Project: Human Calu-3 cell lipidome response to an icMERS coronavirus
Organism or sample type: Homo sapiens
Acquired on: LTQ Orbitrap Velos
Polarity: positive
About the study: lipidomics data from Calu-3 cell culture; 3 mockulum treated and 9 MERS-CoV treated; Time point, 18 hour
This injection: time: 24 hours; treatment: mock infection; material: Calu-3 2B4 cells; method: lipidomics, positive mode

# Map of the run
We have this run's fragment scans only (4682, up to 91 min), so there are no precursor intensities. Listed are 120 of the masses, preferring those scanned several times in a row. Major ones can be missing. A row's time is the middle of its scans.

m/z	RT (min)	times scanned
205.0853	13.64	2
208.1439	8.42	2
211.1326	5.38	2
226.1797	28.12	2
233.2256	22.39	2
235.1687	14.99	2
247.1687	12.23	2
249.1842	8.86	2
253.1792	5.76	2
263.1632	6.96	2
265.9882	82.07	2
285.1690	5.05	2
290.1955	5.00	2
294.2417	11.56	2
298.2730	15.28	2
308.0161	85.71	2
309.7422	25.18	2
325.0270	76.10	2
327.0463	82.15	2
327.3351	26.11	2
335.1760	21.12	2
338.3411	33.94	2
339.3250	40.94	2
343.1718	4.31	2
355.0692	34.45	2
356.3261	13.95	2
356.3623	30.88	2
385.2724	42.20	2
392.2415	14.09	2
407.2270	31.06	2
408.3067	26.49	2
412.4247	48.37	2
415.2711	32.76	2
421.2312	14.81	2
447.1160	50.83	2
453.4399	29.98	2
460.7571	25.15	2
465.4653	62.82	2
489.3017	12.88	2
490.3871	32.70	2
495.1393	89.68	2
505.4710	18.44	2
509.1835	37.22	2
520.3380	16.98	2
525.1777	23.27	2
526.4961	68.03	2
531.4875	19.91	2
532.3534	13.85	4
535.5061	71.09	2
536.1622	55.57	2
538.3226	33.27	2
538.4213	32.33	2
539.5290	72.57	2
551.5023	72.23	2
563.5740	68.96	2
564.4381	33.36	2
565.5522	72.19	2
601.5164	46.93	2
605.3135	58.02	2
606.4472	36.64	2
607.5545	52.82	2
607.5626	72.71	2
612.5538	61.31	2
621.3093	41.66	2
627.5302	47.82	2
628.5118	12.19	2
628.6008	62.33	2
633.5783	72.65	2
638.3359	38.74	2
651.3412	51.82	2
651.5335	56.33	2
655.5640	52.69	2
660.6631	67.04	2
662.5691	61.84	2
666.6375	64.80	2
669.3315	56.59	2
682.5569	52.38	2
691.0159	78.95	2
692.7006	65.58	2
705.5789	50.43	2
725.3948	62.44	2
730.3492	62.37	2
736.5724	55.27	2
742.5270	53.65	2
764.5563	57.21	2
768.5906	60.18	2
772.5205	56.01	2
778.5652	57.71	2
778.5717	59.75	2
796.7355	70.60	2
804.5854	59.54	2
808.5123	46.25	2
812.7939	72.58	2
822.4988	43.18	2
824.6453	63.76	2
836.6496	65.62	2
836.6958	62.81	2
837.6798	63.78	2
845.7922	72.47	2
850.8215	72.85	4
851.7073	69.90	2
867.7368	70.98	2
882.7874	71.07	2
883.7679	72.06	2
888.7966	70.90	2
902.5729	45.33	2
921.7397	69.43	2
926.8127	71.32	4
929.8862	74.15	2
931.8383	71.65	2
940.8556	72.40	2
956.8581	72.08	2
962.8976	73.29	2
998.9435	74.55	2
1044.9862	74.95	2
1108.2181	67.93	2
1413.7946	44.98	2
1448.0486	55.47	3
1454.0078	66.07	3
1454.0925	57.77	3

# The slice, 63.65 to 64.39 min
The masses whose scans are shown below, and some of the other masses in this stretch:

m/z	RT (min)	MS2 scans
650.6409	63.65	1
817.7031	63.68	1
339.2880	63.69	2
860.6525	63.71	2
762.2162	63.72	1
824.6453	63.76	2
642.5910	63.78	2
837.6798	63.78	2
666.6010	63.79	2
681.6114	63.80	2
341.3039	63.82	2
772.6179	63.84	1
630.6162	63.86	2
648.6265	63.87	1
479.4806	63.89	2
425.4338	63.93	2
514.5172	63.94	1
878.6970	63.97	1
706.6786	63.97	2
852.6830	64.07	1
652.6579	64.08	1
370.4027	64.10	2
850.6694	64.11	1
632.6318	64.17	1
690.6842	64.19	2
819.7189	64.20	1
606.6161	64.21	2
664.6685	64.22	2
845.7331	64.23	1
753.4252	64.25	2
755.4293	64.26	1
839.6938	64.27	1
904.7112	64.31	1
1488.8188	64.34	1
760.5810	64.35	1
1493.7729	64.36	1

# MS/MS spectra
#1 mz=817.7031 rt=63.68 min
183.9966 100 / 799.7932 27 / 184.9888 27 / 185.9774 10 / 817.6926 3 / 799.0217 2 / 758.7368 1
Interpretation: Best ion formula, uncertain: C47H96N2O6P+. What was isolated is the M+2 isotope of that ion.

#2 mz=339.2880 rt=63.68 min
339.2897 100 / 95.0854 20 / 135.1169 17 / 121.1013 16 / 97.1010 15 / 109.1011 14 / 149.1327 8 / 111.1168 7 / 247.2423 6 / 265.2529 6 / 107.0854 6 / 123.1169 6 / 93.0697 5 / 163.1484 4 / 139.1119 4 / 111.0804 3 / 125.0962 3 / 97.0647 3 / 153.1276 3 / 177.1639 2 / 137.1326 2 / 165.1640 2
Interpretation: Ion C21H39O3+, likely [M+H-H2O]+ of C21H40O4; structure open. (p = 0.84).
Peaks: 93.0697 C7H9+; 95.0854 C7H11+; 97.0647 C6H9O+; 97.1010 C7H13+; 107.0854 C8H11+; 109.1011 C8H13+; 111.0804 C7H11O+; 111.1168 C8H15+; 121.1013 C9H13+; 123.1169 C9H15+; 125.0962 C8H13O+; 135.1169 C10H15+; 137.1326 C10H17+; 139.1119 C9H15O+; 149.1327 C11H17+; 153.1276 C10H17O+; 163.1484 C12H19+; 165.1640 C12H21+; 177.1639 C13H21+; 247.2423 C18H31+ (C3H8O3 lost); 265.2529 C18H33O+ (C3H6O2 lost); 339.2897 C21H39O3+ precursor

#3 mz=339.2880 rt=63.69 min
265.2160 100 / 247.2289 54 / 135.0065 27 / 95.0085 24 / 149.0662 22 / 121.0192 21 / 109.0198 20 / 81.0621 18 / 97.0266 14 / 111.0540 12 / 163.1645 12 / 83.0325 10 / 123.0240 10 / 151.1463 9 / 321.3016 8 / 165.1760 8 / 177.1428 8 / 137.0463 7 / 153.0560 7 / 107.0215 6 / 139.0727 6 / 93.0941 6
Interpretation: Best ion formula, uncertain: C21H39O3+. A better scan would help confirm this.

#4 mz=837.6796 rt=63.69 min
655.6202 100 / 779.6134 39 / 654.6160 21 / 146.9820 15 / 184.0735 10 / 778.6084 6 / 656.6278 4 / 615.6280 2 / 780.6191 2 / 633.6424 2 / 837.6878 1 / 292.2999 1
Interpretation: Composition C47H95N2NaO6P+; not identified further. (p = 0.96).
Peaks: 146.9820 C2H5NaO4P+; 778.6084 C44H86NNaO6P+ (C3H9N lost); 837.6878 C47H95N2NaO6P+ precursor

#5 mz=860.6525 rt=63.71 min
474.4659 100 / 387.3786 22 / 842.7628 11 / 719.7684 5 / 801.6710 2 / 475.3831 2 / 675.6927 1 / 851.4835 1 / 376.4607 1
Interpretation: Composition C51H91NO7P+; not identified further. A better scan would help confirm this. (p = 0.91).
Peaks: 474.4659 C32H60NO+

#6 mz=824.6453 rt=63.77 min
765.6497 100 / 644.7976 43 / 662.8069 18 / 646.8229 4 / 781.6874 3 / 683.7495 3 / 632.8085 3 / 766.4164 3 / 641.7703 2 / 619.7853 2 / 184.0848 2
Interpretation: Best ion formula, uncertain: C46H92NNaO7P+. A better scan would help confirm this. (p = 0.54).
Peaks: 765.6497 C45H91NaO5P+ (CHNO2 lost)

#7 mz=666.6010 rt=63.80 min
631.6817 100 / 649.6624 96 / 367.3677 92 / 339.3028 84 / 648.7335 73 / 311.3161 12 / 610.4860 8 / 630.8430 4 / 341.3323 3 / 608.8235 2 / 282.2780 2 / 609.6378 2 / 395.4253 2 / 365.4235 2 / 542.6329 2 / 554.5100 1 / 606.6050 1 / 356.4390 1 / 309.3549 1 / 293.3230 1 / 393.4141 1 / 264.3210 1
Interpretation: Composition C41H80NO5+; not identified further. A better scan would help confirm this. Some main peaks are unassigned, so the spectrum may be mixed.

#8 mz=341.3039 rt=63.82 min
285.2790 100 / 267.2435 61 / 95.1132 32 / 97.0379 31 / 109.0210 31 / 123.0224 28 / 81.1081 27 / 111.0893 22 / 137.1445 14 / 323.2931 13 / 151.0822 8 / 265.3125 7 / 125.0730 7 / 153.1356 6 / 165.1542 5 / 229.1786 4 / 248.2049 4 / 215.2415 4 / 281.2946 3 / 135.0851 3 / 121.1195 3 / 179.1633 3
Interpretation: Composition C21H41O3+; not identified further.

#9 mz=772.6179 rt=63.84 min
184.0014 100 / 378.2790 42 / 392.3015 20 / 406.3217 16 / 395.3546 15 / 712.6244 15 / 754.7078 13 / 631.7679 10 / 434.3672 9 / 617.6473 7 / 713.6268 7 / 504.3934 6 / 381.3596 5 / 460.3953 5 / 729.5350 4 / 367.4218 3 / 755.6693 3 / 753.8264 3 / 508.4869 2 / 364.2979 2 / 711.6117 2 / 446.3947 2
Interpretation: Best ion formula, uncertain: C44H87NO7P+. (p = 0.58). Likely class: Glycerophospholipids.
Peaks: 184.0014 C3H7NO6P+; 378.2790 C26H36NO+; 395.3546 C28H45N+•

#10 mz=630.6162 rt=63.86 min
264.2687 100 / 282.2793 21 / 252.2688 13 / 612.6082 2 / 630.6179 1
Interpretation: Tentatively the lipid Cer 42:2;O2 (C42H81NO3, [M+H-H2O]+). (p = 0.67).
Peaks: 252.2688 C17H34N+; 264.2687 C18H34N+; 282.2793 C18H36NO+; 630.6179 C42H80NO2+ precursor

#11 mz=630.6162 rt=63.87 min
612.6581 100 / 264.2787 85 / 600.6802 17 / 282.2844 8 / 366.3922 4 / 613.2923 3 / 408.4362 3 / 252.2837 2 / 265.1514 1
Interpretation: Composition C42H80NO2+; not identified further. A better scan would help confirm this. Some main peaks are unassigned, so the spectrum may be mixed.

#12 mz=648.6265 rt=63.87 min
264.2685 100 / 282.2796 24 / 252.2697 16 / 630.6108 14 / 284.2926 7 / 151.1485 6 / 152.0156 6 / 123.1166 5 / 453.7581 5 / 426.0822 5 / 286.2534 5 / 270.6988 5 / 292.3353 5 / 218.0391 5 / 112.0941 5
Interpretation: Comes out with scan 10, and the two masses fit one molecule, C42H81NO3, as [M+H-H2O]+ there and [M+H]+ here. Lipid: Cer 18:1;O2/24:1 (C42H81NO3, [M+H]+).
Peaks: 123.1166 C9H15+; 151.1485 C11H19+; 252.2697 C17H34N+; 264.2685 C18H34N+; 282.2796 C18H36NO+; 286.2534 C20H32N+

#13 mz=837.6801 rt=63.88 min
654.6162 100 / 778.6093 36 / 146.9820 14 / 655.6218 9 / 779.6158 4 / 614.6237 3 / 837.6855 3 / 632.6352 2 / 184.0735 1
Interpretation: Probably SM 42:1;O2, C47H95N2O6P, as [M+Na]+. (p = 0.82).
Peaks: 146.9820 C2H5NaO4P+; 778.6093 C44H86NNaO6P+ (C3H9N lost); 837.6855 C47H95N2NaO6P+ precursor

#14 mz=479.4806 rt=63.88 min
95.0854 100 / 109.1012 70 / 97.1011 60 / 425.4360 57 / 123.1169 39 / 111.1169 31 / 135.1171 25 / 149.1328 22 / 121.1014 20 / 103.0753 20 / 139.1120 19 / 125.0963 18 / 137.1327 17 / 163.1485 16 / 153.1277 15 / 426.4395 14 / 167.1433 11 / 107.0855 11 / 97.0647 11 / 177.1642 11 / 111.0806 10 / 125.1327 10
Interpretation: Best ion formula, uncertain: C32H63O2+. (p = 0.58).
Peaks: 95.0854 C7H11+; 97.0647 C6H9O+; 97.1011 C7H13+; 103.0753 C5H11O2+; 107.0855 C8H11+; 109.1012 C8H13+; 111.0806 C7H11O+; 111.1169 C8H15+; 121.1014 C9H13+; 123.1169 C9H15+; 125.0963 C8H13O+; 125.1327 C9H17+; 135.1171 C10H15+; 137.1327 C10H17+; 139.1120 C9H15O+; 149.1328 C11H17+; 153.1277 C10H17O+; 163.1485 C12H19+; 167.1433 C11H19O+; 177.1642 C13H21+; 425.4360 C28H57O2+ (C4H6 lost)

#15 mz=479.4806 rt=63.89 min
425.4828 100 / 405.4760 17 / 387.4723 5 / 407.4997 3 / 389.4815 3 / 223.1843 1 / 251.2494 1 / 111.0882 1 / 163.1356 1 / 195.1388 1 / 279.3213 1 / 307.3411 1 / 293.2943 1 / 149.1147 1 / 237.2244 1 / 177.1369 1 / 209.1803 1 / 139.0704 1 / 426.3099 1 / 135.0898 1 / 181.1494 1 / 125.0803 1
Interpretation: Best ion formula, uncertain: C32H63O2+. A better scan would help confirm this. Some main peaks are unassigned, so the spectrum may be mixed.

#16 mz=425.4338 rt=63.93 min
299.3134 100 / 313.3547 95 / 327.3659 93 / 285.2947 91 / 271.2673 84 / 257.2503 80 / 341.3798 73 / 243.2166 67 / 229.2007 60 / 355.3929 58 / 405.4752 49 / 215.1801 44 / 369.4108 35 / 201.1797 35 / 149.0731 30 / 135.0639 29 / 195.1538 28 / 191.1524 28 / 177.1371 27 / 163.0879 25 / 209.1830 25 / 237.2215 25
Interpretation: Best ion formula, uncertain: C28H57O2+. Some main peaks are unassigned, so the spectrum may be mixed.

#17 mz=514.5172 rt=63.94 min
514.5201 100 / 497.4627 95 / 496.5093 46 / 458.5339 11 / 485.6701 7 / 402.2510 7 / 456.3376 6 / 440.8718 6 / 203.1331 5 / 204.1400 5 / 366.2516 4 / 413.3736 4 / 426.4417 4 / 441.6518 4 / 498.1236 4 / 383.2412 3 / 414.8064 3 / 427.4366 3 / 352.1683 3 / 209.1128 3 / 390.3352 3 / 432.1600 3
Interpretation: Best ion formula, uncertain: C32H68NO3+. A better scan would help confirm this.

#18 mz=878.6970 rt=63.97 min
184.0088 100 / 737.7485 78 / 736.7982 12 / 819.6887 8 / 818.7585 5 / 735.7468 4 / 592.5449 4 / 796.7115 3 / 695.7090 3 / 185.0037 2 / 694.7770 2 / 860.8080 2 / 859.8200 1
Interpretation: Best ion formula, uncertain: C52H97NO7P+. This ion alone may not settle the call.

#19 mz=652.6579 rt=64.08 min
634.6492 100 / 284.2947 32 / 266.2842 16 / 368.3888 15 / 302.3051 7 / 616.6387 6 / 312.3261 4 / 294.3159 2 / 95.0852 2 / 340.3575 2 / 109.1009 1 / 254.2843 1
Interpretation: Ion C42H86NO3+, likely [M+H]+ of C42H85NO3; structure open. (p = 0.98). Likely class: Sphingolipids.
Peaks: 266.2842 C18H36N+; 284.2947 C18H38NO+; 302.3051 C18H40NO2+; 312.3261 C20H42NO+; 368.3888 C24H50NO+; 616.6387 C42H82NO+ (2 H2O lost); 634.6492 C42H84NO2+ (H2O lost)

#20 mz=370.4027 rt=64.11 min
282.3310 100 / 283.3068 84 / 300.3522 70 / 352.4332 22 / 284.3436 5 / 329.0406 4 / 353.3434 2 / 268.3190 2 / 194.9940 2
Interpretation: Composition C24H52NO+; not identified further. A better scan would help confirm this. Some main peaks are unassigned, so the spectrum may be mixed.

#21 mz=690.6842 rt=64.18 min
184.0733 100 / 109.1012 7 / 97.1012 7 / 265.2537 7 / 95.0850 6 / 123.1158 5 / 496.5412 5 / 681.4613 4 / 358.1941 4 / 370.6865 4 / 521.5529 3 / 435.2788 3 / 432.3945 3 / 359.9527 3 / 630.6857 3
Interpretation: By mass alone: 109.1012 C8H13+, 97.1012 C7H13+, 95.0850 C7H11+.

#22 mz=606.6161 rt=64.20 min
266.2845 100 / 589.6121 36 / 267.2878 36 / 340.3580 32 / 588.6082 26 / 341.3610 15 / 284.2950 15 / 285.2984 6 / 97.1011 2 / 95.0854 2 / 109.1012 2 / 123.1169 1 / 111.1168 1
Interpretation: Ion C40H80NO2+, likely [M+H]+ of C40H79NO2; structure open. (p = 0.89).
Peaks: 266.2845 C18H36N+; 284.2950 C18H38NO+; 340.3580 C22H46NO+; 588.6082 C40H78NO+ (H2O lost)

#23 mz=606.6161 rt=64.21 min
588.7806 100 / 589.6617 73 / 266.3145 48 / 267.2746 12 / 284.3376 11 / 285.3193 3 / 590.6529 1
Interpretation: Composition C40H80NO2+; not identified further. A better scan would help confirm this. Some main peaks are unassigned, so the spectrum may be mixed.

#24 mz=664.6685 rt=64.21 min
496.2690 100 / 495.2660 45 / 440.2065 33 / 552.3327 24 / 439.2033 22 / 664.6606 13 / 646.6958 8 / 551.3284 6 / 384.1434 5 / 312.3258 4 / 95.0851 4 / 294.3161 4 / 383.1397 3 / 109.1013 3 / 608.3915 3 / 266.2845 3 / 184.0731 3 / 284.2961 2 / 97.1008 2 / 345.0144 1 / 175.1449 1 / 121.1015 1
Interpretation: Likely inorganic or metal-containing ion. A better scan would help confirm this. (p = 0.78)

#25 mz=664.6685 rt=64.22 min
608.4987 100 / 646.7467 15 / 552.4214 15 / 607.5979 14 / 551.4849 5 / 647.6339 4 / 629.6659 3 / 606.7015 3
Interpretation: Likely inorganic or metal-containing ion. A better scan would help confirm this. (p = 0.78)

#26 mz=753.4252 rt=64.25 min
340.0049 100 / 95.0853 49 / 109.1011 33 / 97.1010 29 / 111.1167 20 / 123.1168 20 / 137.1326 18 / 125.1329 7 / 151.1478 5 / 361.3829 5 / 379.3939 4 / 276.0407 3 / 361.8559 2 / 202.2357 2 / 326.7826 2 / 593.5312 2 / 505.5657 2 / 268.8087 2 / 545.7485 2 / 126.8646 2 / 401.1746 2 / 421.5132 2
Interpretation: By mass alone: 137.1326 C10H17+, 125.1329 C9H17+, 123.1168 C9H15+, 111.1167 C8H15+, 109.1011 C8H13+, 97.1010 C7H13+, 95.0853 C7H11+.

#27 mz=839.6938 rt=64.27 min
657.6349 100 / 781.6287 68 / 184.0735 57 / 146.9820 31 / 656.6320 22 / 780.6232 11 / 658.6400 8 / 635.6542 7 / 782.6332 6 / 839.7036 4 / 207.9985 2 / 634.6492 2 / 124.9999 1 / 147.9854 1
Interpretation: [M+Na]+ of SM 42:0;O2, C47H97N2O6P. (p = 0.92).
Peaks: 146.9820 C2H5NaO4P+; 780.6232 C44H88NNaO6P+ (C3H9N lost); 839.7036 C47H97N2NaO6P+ precursor

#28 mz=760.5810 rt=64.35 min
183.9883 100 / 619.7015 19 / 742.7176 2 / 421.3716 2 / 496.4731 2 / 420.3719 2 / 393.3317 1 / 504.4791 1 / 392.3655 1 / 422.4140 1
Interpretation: Best ion formula, uncertain: C42H83NO8P+.

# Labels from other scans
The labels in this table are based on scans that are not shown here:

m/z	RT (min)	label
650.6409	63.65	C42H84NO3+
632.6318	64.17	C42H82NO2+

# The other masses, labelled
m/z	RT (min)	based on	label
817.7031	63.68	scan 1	perhaps an isotope peak of C47H96N2O6P+
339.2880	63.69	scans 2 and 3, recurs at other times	probably C21H40O4 [M+H-H2O]+ (perhaps background, or a peak's tail)
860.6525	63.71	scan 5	probably C51H91NO7P+
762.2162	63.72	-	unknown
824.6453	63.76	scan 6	tentatively C46H92NNaO7P+
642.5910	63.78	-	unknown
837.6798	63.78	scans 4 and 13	likely SM 42:1;O2, C47H95N2O6P [M+Na]+
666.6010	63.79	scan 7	probably C41H80NO5+ (the spectrum may be mixed)
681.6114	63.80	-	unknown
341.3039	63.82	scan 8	probably C21H41O3+
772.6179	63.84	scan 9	tentatively C44H87NO7P+
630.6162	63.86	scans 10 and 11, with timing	probably [M+H-H2O]+ of the molecule that gives 648.6265 (Cer 18:1;O2/24:1)
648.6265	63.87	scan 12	Cer 18:1;O2/24:1, C42H81NO3 [M+H]+
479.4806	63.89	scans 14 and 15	tentatively C32H63O2+
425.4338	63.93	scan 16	tentatively C28H57O2+ (the spectrum may be mixed)
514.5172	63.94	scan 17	tentatively C32H68NO3+
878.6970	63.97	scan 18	tentatively C52H97NO7P+
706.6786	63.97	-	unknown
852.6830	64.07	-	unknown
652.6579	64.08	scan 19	probably C42H85NO3 [M+H]+
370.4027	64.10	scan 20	probably C24H52NO+ (the spectrum may be mixed)
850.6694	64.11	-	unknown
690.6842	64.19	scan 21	unknown
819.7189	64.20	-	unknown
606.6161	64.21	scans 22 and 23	probably C40H79NO2 [M+H]+
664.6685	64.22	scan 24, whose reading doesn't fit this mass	unknown
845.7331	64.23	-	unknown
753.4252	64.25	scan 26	unknown
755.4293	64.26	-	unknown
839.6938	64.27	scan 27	SM 42:0;O2, C47H97N2O6P [M+Na]+
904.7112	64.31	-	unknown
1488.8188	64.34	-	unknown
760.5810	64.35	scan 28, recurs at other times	tentatively C42H83NO8P+ (perhaps background, or a peak's tail)
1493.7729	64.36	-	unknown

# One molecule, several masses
- At 63.87 min, 2 masses probably come from one molecule, Cer 18:1;O2/24:1 (C42H81NO3): 648.6265 [M+H]+ and 630.6162 [M+H-H2O]+.